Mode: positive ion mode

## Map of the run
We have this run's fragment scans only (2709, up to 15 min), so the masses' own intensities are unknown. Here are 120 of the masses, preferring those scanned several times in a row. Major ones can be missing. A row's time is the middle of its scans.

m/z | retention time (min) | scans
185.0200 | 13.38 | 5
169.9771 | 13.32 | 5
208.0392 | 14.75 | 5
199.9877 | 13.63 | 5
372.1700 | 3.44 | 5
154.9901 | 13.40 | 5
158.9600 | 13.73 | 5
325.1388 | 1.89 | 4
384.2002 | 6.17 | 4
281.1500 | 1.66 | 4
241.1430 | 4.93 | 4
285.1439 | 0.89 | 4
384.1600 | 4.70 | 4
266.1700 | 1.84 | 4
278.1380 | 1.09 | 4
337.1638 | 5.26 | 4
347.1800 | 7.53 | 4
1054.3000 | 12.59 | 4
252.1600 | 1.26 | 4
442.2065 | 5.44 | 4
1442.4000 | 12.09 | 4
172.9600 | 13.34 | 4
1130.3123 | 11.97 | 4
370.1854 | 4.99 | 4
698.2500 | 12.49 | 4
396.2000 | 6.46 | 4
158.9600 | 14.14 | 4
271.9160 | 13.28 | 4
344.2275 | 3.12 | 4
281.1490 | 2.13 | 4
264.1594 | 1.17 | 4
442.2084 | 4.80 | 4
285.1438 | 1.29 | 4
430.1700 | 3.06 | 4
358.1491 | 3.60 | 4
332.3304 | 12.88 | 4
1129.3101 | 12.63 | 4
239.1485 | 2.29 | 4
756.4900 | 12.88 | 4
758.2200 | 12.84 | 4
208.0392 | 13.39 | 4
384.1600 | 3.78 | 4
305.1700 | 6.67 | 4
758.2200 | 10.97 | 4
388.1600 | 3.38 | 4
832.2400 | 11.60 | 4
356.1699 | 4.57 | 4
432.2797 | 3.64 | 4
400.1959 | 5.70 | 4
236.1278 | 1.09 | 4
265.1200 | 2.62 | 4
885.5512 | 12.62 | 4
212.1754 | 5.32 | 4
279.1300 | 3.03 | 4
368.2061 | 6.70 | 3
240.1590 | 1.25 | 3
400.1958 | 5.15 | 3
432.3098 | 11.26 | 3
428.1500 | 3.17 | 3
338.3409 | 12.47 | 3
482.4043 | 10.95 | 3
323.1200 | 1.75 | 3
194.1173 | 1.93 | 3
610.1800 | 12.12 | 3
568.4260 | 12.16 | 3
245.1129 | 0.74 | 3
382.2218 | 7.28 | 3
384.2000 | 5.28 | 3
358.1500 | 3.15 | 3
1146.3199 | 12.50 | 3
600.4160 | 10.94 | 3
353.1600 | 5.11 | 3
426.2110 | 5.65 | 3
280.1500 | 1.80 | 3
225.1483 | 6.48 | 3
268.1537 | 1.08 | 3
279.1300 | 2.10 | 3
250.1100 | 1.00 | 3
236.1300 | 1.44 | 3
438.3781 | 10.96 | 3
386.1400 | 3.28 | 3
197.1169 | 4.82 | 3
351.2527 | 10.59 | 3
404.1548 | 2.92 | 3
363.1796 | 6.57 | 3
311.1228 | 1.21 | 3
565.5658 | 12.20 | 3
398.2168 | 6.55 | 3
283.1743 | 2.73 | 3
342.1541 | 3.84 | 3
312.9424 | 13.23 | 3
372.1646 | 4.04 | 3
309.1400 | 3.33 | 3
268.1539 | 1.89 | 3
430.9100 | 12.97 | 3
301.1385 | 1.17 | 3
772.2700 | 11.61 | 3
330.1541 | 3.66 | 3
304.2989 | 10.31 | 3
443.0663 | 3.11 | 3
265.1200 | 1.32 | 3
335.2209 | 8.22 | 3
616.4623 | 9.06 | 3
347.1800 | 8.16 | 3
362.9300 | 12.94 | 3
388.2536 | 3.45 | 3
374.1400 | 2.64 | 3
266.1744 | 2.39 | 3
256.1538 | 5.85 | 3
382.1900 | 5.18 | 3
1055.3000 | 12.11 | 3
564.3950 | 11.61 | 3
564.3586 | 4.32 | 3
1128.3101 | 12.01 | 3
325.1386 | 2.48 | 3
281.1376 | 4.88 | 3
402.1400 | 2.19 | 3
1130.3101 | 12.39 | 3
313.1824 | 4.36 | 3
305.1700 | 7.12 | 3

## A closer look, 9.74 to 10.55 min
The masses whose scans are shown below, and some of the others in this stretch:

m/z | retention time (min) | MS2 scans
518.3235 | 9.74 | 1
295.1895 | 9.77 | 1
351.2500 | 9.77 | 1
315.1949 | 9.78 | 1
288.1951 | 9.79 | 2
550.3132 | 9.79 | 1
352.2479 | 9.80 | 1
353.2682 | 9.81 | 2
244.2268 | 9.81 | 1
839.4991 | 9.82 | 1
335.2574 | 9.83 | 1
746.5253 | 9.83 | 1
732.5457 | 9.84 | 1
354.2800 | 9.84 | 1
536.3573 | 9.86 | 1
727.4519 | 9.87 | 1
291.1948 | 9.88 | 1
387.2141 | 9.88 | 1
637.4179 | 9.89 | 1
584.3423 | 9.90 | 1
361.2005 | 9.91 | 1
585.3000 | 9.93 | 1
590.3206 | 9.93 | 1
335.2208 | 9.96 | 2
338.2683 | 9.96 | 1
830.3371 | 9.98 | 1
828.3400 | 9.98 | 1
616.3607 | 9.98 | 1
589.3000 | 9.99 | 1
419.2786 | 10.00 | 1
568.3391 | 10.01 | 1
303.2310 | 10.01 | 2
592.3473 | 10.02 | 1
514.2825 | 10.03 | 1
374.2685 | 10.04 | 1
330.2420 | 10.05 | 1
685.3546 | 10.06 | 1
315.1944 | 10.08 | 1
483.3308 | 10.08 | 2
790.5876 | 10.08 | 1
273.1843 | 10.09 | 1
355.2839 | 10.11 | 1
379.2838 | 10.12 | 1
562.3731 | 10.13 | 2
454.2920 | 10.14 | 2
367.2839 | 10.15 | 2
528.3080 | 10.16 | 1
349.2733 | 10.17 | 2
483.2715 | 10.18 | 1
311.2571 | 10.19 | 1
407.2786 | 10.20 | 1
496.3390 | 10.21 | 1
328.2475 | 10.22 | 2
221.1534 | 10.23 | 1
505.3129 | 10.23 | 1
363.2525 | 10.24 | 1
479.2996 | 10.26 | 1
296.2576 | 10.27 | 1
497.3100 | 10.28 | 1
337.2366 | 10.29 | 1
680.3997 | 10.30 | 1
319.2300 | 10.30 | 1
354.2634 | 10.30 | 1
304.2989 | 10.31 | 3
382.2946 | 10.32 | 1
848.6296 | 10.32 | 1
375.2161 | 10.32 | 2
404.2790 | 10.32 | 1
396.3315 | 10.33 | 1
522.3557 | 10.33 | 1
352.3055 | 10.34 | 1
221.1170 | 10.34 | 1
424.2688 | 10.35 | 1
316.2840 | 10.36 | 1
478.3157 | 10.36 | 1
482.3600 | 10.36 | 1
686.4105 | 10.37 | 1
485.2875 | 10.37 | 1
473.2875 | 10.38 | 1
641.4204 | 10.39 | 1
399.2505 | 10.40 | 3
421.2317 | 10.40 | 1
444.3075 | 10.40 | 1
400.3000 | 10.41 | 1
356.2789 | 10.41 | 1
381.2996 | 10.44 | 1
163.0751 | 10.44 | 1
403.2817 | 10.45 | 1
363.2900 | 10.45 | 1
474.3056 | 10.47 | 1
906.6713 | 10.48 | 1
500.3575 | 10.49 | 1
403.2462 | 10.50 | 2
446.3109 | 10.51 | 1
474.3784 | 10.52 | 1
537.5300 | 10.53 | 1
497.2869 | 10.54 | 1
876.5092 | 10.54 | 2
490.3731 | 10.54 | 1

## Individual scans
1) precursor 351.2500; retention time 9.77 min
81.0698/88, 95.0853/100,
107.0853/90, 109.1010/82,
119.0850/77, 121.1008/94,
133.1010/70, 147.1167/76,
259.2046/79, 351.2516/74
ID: Tentative composition C21H35O4+. (p = 0.72)

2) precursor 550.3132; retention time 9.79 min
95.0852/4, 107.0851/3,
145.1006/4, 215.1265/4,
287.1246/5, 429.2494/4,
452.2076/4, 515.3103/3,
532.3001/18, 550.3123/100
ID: Tentative composition C31H45NNaO6+. Another ion of the same compound would help confirm this. (p = 0.79)

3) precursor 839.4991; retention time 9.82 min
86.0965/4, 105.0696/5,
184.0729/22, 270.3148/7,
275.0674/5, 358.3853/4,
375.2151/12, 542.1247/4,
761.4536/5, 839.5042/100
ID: Precursor loses C6H6 to 761.4536. Fragments with one fitting formula: 105.0696 C8H9+, 86.0965 C5H12N+. No confident formula. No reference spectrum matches.

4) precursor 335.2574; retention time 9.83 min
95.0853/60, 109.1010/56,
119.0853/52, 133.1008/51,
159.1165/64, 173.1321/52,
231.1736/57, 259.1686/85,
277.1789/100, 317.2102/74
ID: Tentative composition C21H35O3+. (p = 0.76)

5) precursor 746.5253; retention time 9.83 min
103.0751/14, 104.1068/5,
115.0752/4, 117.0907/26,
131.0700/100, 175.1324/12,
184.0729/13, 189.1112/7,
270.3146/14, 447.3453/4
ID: Likely formula C36H72O14 ([M+NH4]+, ion C36H76NO14+). (p = 0.73).
Ranked candidates for C36H72O14 [M+NH4]+:
  CC(O)COC(C)COC(C)COC(C)COC(C)COC(C)COC(C)COC(C)COC(C)COC(C)COC(C)COC(C)C(=O)O (in silico): 10%
  CC(O)COC(C)COC(C)COC(C)COC(C)COC(C)COC(C)COC(C)COC(C)COC(C)COC(C)COCCC(=O)O: 5%
  none of these: 85%

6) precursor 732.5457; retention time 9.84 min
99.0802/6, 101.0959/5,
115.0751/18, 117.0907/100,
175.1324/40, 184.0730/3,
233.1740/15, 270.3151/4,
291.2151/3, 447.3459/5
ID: Likely PPG (12), CC(O)COC(C)COC(C)COC(C)COC(C)COC(C)COC(C)COC(C)COC(C)COC(C)COC(C)COC(C)CO (C36H74O13, [M+NH4]+). (p = 0.89). Likely class: Organooxygen compounds.
Ranked candidates for C36H74O13 [M+NH4]+:
  PPG (12), CC(O)COC(C)COC(C)COC(C)COC(C)COC(C)COC(C)COC(C)COC(C)COC(C)COC(C)COC(C)CO: 89%
  none of these: 11%

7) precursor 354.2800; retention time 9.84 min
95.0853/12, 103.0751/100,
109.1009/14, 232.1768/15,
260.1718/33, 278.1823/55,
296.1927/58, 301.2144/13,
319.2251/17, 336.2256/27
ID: Fragments with one fitting formula: 109.1009 C8H13+, 103.0751 C5H11O2+, 95.0853 C7H11+. No confident formula. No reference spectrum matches.

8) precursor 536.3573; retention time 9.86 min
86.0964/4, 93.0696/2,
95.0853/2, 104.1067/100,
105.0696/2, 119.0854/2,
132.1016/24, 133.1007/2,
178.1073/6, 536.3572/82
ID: The ion is C30H50NO7+. This scan alone may not settle the call. (p = 0.97)

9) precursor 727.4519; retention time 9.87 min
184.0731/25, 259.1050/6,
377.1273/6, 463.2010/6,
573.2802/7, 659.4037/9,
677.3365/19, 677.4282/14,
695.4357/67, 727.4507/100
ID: No confident formula. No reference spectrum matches.

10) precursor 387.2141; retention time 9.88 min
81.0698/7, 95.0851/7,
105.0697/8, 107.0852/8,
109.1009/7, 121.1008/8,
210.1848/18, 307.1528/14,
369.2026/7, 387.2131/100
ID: Precursor loses H2O to 369.2026. Fragments with one fitting formula: 109.1009 C8H13+, 107.0852 C8H11+, 105.0697 C8H9+, 95.0851 C7H11+, 81.0698 C6H9+. No confident formula. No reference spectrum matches.

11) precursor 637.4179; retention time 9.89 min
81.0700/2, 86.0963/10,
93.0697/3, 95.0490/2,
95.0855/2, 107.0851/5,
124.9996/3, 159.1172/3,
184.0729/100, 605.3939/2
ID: Tentative composition C31H62N2O9P+.

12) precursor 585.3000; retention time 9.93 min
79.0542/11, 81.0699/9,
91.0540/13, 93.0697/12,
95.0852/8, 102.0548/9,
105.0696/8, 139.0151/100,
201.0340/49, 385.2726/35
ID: Fragments with one fitting formula: 102.0548 C4H8NO2+, 93.0697 C7H9+, 91.0540 C7H7+, 81.0699 C6H9+, 79.0542 C6H7+. No confident formula. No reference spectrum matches.

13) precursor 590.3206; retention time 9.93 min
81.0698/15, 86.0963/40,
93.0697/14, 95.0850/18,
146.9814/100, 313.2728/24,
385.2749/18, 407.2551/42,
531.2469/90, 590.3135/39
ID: Precursor loses C3H9N to 531.2469. A weak lead: LPC 22:6, C30H50NO7P, [M+Na]+. (p = 0.58)

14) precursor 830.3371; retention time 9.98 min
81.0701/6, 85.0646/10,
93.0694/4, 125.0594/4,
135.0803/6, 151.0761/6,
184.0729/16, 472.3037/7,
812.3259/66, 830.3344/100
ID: Precursor loses H2O to 812.3259. Fragments with one fitting formula: 135.0803 C9H11O+, 125.0594 C7H9O2+, 93.0694 C7H9+, 85.0646 C5H9O+, 81.0701 C6H9+. No confident formula. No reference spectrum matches.

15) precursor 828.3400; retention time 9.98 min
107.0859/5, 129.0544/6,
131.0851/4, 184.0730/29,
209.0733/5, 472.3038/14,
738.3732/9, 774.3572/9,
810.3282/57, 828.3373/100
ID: Precursor loses H2O to 810.3282. Fragments with one fitting formula: 131.0851 C10H11+, 129.0544 C6H9O3+, 107.0859 C8H11+. No confident formula. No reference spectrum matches.

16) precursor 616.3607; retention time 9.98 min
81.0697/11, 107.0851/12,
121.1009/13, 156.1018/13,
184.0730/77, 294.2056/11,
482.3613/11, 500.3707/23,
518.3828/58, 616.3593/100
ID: Precursor loses H3PO4 to 518.3828. Fragments with one fitting formula: 156.1018 C8H14NO2+, 107.0851 C8H11+, 81.0697 C6H9+. Tentative formulas, best first: C31H55NO9P+, score 0.85. The first would be C31H54NO9P as [M+H]+. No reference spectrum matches.

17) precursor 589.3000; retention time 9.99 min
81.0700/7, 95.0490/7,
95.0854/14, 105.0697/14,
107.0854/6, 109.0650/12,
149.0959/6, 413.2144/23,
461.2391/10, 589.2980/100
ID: Fragments with one fitting formula: 109.0650 C7H9O+, 105.0697 C8H9+, 95.0854 C7H11+, 95.0490 C6H7O+, 81.0700 C6H9+. No confident formula. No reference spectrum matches.

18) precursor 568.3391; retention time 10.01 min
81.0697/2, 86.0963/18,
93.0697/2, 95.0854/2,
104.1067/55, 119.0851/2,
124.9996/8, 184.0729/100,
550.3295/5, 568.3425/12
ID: Comes out with scan 13, and the two masses fit one molecule, C30H50NO7P, as [M+Na]+ there and [M+H]+ here. Lipid: LPC 22:6 (C30H50NO7P, [M+H]+).

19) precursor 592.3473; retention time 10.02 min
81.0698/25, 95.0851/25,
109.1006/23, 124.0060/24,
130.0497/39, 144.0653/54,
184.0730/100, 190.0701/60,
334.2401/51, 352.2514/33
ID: Fragments with one fitting formula: 144.0653 C6H10NO3+, 130.0497 C5H8NO3+, 109.1006 C8H13+, 95.0851 C7H11+, 81.0698 C6H9+. No confident formula. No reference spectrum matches.

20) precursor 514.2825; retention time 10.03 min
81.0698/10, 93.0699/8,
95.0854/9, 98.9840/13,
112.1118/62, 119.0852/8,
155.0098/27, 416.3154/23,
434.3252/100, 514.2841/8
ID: Precursor loses SO3 to 434.3252. Fragments with one fitting formula: 119.0852 C9H11+, 112.1118 C7H14N+, 95.0854 C7H11+, 93.0699 C7H9+, 81.0698 C6H9+. Tentative formulas, best first: C26H46NO5P2+, score 0.10. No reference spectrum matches.

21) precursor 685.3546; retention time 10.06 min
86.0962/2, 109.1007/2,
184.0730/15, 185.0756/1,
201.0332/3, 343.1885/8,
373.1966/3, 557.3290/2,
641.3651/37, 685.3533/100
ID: Precursor loses CO2 to 641.3651. Fragments with one fitting formula: 109.1007 C8H13+, 86.0962 C5H12N+. No confident formula. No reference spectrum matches.

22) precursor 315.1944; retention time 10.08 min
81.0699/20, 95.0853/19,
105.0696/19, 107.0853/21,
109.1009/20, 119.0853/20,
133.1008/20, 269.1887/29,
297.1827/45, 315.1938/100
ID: Precursor loses H2O to 297.1827, CH2O2 to 269.1887. The ion is C20H27O3+. (p = 1.00)

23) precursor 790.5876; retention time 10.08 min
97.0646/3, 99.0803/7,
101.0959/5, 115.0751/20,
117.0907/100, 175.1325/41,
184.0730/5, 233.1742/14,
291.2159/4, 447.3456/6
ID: Likely CC(O)COC(C)COC(C)COC(C)COC(C)COC(C)COC(C)COC(C)COC(C)COC(C)COC(C)COC(C)COC(C)CO (C39H80O14, [M+NH4]+). (p = 0.76). Likely class: Organooxygen compounds.
Ranked candidates for C39H80O14 [M+NH4]+:
  CC(O)COC(C)COC(C)COC(C)COC(C)COC(C)COC(C)COC(C)COC(C)COC(C)COC(C)COC(C)COC(C)CO: 76%
  none of these: 24%

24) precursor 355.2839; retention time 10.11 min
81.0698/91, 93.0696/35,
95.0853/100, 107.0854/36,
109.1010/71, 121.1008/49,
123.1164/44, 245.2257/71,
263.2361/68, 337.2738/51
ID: Precursor loses H2O to 337.2738. Likely formula C21H38O4 ([M+H]+, ion C21H39O4+). (p = 0.94)

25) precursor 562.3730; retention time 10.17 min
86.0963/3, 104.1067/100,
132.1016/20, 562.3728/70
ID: Tentatively LDGCC 22:6, CCC=CCC=CCC=CCC=CCC=CCC=CCCC(=O)OCC(O)COC(OCC[N+](C)(C)C)C(=O)[O-] or a related isomer (C32H51NO7, [M+H]+). (p = 0.67) Likely class: Glycerolipids.

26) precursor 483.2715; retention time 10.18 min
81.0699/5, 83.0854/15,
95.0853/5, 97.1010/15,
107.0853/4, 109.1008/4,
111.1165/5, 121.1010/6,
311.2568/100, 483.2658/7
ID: Likely formula C22H43O9P ([M+H]+, ion C22H44O9P+). (p = 0.97) Likely class: Glycerophospholipids.

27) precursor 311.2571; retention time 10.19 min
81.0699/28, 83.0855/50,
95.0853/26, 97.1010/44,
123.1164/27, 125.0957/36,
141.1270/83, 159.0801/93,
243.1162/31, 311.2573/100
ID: Tentative composition C19H35O3+. (p = 0.65)

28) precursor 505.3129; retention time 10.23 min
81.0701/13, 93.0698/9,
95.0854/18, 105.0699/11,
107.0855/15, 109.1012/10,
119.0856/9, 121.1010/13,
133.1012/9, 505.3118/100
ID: Likely formula C27H46O7 ([M+Na]+, ion C27H46NaO7+). (p = 0.81)

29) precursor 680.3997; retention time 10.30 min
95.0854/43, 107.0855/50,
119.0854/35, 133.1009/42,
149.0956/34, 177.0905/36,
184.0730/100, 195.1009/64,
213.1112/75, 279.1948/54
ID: Fragments with one fitting formula: 149.0956 C10H13O+, 119.0854 C9H11+, 107.0855 C8H11+, 95.0854 C7H11+. Tentative formulas, best first: C36H58NO11+, score 0.63. The first would be C36H54O11 as [M+NH4]+. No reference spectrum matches.

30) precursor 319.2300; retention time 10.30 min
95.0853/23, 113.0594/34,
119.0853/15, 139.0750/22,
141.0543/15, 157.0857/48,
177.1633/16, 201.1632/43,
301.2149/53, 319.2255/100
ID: Fragments with one fitting formula: 119.0853 C9H11+, 113.0594 C6H9O2+, 95.0853 C7H11+. No confident formula. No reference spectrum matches.

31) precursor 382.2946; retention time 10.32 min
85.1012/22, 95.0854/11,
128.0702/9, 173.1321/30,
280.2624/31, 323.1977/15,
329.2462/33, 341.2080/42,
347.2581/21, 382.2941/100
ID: Precursor loses H2O + NH3 to 347.2581. The ion is C22H40NO4+. (p = 0.99)

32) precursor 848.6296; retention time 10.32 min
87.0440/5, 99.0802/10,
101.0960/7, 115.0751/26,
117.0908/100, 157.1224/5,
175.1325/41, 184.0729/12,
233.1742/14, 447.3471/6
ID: Likely CC(O)COC(C)COC(C)COC(C)COC(C)COC(C)COC(C)COC(C)COC(C)COC(C)COC(C)COC(C)COC(C)COC(C)CO (C42H86O15, [M+NH4]+). (p = 0.78). Likely class: Organooxygen compounds.
Ranked candidates for C42H86O15 [M+NH4]+:
  CC(O)COC(C)COC(C)COC(C)COC(C)COC(C)COC(C)COC(C)COC(C)COC(C)COC(C)COC(C)COC(C)COC(C)CO: 78%
  none of these: 22%

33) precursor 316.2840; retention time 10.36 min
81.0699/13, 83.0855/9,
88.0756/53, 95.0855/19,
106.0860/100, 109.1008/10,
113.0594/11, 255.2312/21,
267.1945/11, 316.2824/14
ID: Tentatively N,N-bis(2-hydroxyethyl)tetradecanamide, CCCCCCCCCCCCCC(=O)N(CCO)CCO or a related isomer (C18H37NO3, [M+H]+). (p = 0.66)

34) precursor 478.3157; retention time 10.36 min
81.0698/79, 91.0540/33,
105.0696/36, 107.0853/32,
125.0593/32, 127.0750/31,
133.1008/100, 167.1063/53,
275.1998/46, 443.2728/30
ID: Likely formula C27H40O6 ([M+NH4]+, ion C27H44NO6+). (p = 0.87)

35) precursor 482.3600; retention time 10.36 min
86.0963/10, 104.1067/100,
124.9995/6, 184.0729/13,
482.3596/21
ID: Probably LPC O-16:0, C24H52NO6P, as [M+H]+. (p = 0.84)

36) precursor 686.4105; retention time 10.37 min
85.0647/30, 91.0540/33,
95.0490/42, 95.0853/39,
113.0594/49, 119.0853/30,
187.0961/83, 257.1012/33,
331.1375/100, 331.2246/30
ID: Likely formula C35H56O12 ([M+NH4]+, ion C35H60NO12+). (p = 0.79)

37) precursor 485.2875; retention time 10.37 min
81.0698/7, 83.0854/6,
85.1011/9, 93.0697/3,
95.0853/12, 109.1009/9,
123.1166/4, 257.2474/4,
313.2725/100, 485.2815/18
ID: A weak lead: LPG 16:0, C22H45O9P, [M+H]+. (p = 0.68)

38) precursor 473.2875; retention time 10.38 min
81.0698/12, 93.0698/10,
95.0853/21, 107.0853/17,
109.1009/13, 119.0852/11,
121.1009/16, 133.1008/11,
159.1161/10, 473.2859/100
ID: Tentative composition C26H42NaO6+. Another ion of the same compound would help confirm this. (p = 0.77)

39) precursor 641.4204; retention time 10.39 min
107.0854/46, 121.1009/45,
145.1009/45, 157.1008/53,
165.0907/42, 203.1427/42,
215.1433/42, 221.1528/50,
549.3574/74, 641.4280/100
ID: Fragments with one fitting formula: 157.1008 C12H13+, 107.0854 C8H11+. Tentative formulas, best first: C42H57O5+, score 0.26. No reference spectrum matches. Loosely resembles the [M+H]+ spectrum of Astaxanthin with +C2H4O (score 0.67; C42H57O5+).

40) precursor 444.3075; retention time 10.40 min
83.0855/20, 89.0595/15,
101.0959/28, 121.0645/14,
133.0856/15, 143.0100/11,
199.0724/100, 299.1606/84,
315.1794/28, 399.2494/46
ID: Precursor loses C2H7N to 399.2494. Tentative composition C20H47NO7P+. (p = 0.85)

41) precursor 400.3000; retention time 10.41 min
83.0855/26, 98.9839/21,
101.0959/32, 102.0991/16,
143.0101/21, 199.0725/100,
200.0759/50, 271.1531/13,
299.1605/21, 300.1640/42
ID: Fragments with one fitting formula: 101.0959 C6H13O+, 83.0855 C6H11+. No confident formula. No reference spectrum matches.

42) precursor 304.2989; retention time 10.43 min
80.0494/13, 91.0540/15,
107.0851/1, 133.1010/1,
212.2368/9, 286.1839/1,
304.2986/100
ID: Tentatively Benzododecinium, CCCCCCCCCCCC[N+](C)(C)Cc1ccccc1 or a related isomer (C21H38N, [M]+). (p = 0.68)

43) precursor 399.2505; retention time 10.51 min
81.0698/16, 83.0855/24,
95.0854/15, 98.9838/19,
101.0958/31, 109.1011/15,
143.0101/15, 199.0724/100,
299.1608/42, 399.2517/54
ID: Likely Tri(butoxyethyl)phosphate, CCCCOCCOP(=O)(OCCOCCCC)OCCOCCCC (C18H39O7P, [M+H]+). (p = 0.79).
Ranked candidates for C18H39O7P [M+H]+:
  Tri(butoxyethyl)phosphate, CCCCOCCOP(=O)(OCCOCCCC)OCCOCCCC: 79%
  tris[2-(2-methylpropoxy)ethyl] phosphate, CC(C)COCCOP(=O)(OCCOCC(C)C)OCCOCC(C)C: 3%
  none of these: 18%

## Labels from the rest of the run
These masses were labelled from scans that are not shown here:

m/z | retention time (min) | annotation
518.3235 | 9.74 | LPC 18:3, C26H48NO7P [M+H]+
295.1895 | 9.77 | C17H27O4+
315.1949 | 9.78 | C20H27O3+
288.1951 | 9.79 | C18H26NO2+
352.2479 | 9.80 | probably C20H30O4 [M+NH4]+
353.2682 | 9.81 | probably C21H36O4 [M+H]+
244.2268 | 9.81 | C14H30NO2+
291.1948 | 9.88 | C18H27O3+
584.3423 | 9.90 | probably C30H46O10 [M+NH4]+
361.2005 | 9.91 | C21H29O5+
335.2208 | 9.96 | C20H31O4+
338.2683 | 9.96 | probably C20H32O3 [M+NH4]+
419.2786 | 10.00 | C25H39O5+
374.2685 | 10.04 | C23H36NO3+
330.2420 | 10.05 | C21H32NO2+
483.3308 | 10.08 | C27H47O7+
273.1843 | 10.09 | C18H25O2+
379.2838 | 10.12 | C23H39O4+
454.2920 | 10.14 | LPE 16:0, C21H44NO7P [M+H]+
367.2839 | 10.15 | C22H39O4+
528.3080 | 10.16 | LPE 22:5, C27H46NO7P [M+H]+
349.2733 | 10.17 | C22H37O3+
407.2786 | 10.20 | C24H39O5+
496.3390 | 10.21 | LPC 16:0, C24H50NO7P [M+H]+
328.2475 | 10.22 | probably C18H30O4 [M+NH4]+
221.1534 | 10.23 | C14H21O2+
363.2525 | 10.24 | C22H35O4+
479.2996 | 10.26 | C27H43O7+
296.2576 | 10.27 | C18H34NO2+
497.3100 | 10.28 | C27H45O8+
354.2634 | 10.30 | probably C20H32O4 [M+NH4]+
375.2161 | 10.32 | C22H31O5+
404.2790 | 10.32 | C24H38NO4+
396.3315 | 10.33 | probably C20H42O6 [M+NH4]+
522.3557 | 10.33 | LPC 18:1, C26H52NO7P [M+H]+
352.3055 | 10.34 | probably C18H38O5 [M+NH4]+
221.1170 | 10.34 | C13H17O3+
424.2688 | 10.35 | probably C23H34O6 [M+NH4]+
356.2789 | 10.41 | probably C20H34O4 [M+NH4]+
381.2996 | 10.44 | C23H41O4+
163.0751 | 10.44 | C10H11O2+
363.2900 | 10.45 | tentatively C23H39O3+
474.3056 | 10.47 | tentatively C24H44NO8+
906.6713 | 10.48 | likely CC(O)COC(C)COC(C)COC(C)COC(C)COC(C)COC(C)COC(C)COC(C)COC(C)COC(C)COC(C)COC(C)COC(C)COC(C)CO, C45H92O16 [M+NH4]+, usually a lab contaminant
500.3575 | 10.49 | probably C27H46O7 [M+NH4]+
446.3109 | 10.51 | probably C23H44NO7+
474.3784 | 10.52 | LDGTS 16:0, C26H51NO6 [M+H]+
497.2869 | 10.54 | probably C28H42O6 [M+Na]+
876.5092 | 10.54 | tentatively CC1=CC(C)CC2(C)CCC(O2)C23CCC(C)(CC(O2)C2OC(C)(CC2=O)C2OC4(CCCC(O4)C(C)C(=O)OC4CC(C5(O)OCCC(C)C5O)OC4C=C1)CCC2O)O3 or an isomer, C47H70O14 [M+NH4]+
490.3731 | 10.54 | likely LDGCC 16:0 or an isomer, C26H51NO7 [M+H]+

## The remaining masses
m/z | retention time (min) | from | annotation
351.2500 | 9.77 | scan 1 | tentatively C21H35O4+
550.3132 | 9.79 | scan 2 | tentatively C31H45NNaO6+
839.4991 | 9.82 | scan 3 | unassigned
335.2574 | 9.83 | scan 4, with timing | probably [M+H-H2O]+ of the molecule that gives 353.2682 (C21H36O4)
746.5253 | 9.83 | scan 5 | probably C36H72O14 [M+NH4]+
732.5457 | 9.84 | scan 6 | likely PPG (12), C36H74O13 [M+NH4]+, usually a lab contaminant
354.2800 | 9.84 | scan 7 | unassigned
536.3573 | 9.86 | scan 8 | probably C30H50NO7+
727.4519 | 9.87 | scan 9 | unassigned
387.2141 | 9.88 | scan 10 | unassigned
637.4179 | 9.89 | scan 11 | tentatively C31H62N2O9P+
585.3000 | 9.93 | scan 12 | unassigned
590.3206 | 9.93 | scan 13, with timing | probably [M+Na]+ of the molecule that gives 568.3391 (LPC 22:6)
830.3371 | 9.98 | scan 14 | unassigned
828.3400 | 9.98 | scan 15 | unassigned
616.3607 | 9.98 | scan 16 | unassigned
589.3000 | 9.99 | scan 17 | unassigned
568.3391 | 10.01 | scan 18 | LPC 22:6, C30H50NO7P [M+H]+
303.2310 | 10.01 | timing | probably [M+H-H2O]+ of the molecule that gives 338.2683 (C20H32O3)
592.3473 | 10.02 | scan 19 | unassigned
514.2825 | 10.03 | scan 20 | unassigned
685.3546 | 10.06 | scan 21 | unassigned
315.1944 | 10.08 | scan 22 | C20H27O3+
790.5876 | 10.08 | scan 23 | likely CC(O)COC(C)COC(C)COC(C)COC(C)COC(C)COC(C)COC(C)COC(C)COC(C)COC(C)COC(C)COC(C)CO, C39H80O14 [M+NH4]+, usually a lab contaminant
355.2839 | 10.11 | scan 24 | probably C21H38O4 [M+H]+
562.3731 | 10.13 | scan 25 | tentatively LDGCC 22:6 or an isomer, C32H51NO7 [M+H]+
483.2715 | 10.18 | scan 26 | probably C22H43O9P [M+H]+
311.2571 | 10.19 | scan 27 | tentatively C19H35O3+
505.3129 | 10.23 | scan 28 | probably C27H46O7 [M+Na]+
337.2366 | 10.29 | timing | probably [M+H]+ of the molecule that gives 354.2634 (C20H32O4)
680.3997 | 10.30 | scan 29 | unassigned
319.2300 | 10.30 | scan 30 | unassigned
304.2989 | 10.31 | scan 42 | tentatively Benzododecinium or an isomer, C21H38N [M]+, usually a lab contaminant
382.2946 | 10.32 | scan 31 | C22H40NO4+
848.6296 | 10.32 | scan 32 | likely CC(O)COC(C)COC(C)COC(C)COC(C)COC(C)COC(C)COC(C)COC(C)COC(C)COC(C)COC(C)COC(C)COC(C)CO, C42H86O15 [M+NH4]+, usually a lab contaminant
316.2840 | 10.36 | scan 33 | tentatively N,N-bis(2-hydroxyethyl)tetradecanamide or an isomer, C18H37NO3 [M+H]+, usually a lab contaminant
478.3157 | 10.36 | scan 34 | probably C27H40O6 [M+NH4]+
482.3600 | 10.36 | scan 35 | likely LPC O-16:0, C24H52NO6P [M+H]+
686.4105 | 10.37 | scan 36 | probably C35H56O12 [M+NH4]+
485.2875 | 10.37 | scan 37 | tentatively LPG 16:0, C22H45O9P [M+H]+
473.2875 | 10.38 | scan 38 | tentatively C26H42NaO6+
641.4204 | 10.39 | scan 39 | unassigned
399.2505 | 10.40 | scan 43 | likely Tri(butoxyethyl)phosphate, C18H39O7P [M+H]+, usually a lab contaminant
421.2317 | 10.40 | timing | probably [M+Na]+ of the molecule that gives 399.2505 (likely Tri(butoxyethyl)phosphate), usually a lab contaminant
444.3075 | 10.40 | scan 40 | tentatively C20H47NO7P+
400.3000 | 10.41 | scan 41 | unassigned
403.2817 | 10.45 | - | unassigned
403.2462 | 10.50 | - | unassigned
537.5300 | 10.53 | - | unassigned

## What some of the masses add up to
- At 9.81 min, 2 masses probably come from one molecule, C21H36O4: 353.2682 [M+H]+ and 335.2574 [M+H-H2O]+.
- At 9.96 min, 2 masses probably come from one molecule, C20H32O3: 338.2683 [M+NH4]+ and 303.2310 [M+H-H2O]+.
- At 10.01 min, 2 masses probably come from one molecule, LPC 22:6 (C30H50NO7P): 568.3391 [M+H]+ and 590.3206 [M+Na]+.
- At 10.30 min, 2 masses probably come from one molecule, C20H32O4: 354.2634 [M+NH4]+ and 337.2366 [M+H]+.
- At 10.40 min, 2 masses probably come from one molecule, likely Tri(butoxyethyl)phosphate (C18H39O7P), usually a lab contaminant: 399.2505 [M+H]+ and 421.2317 [M+Na]+.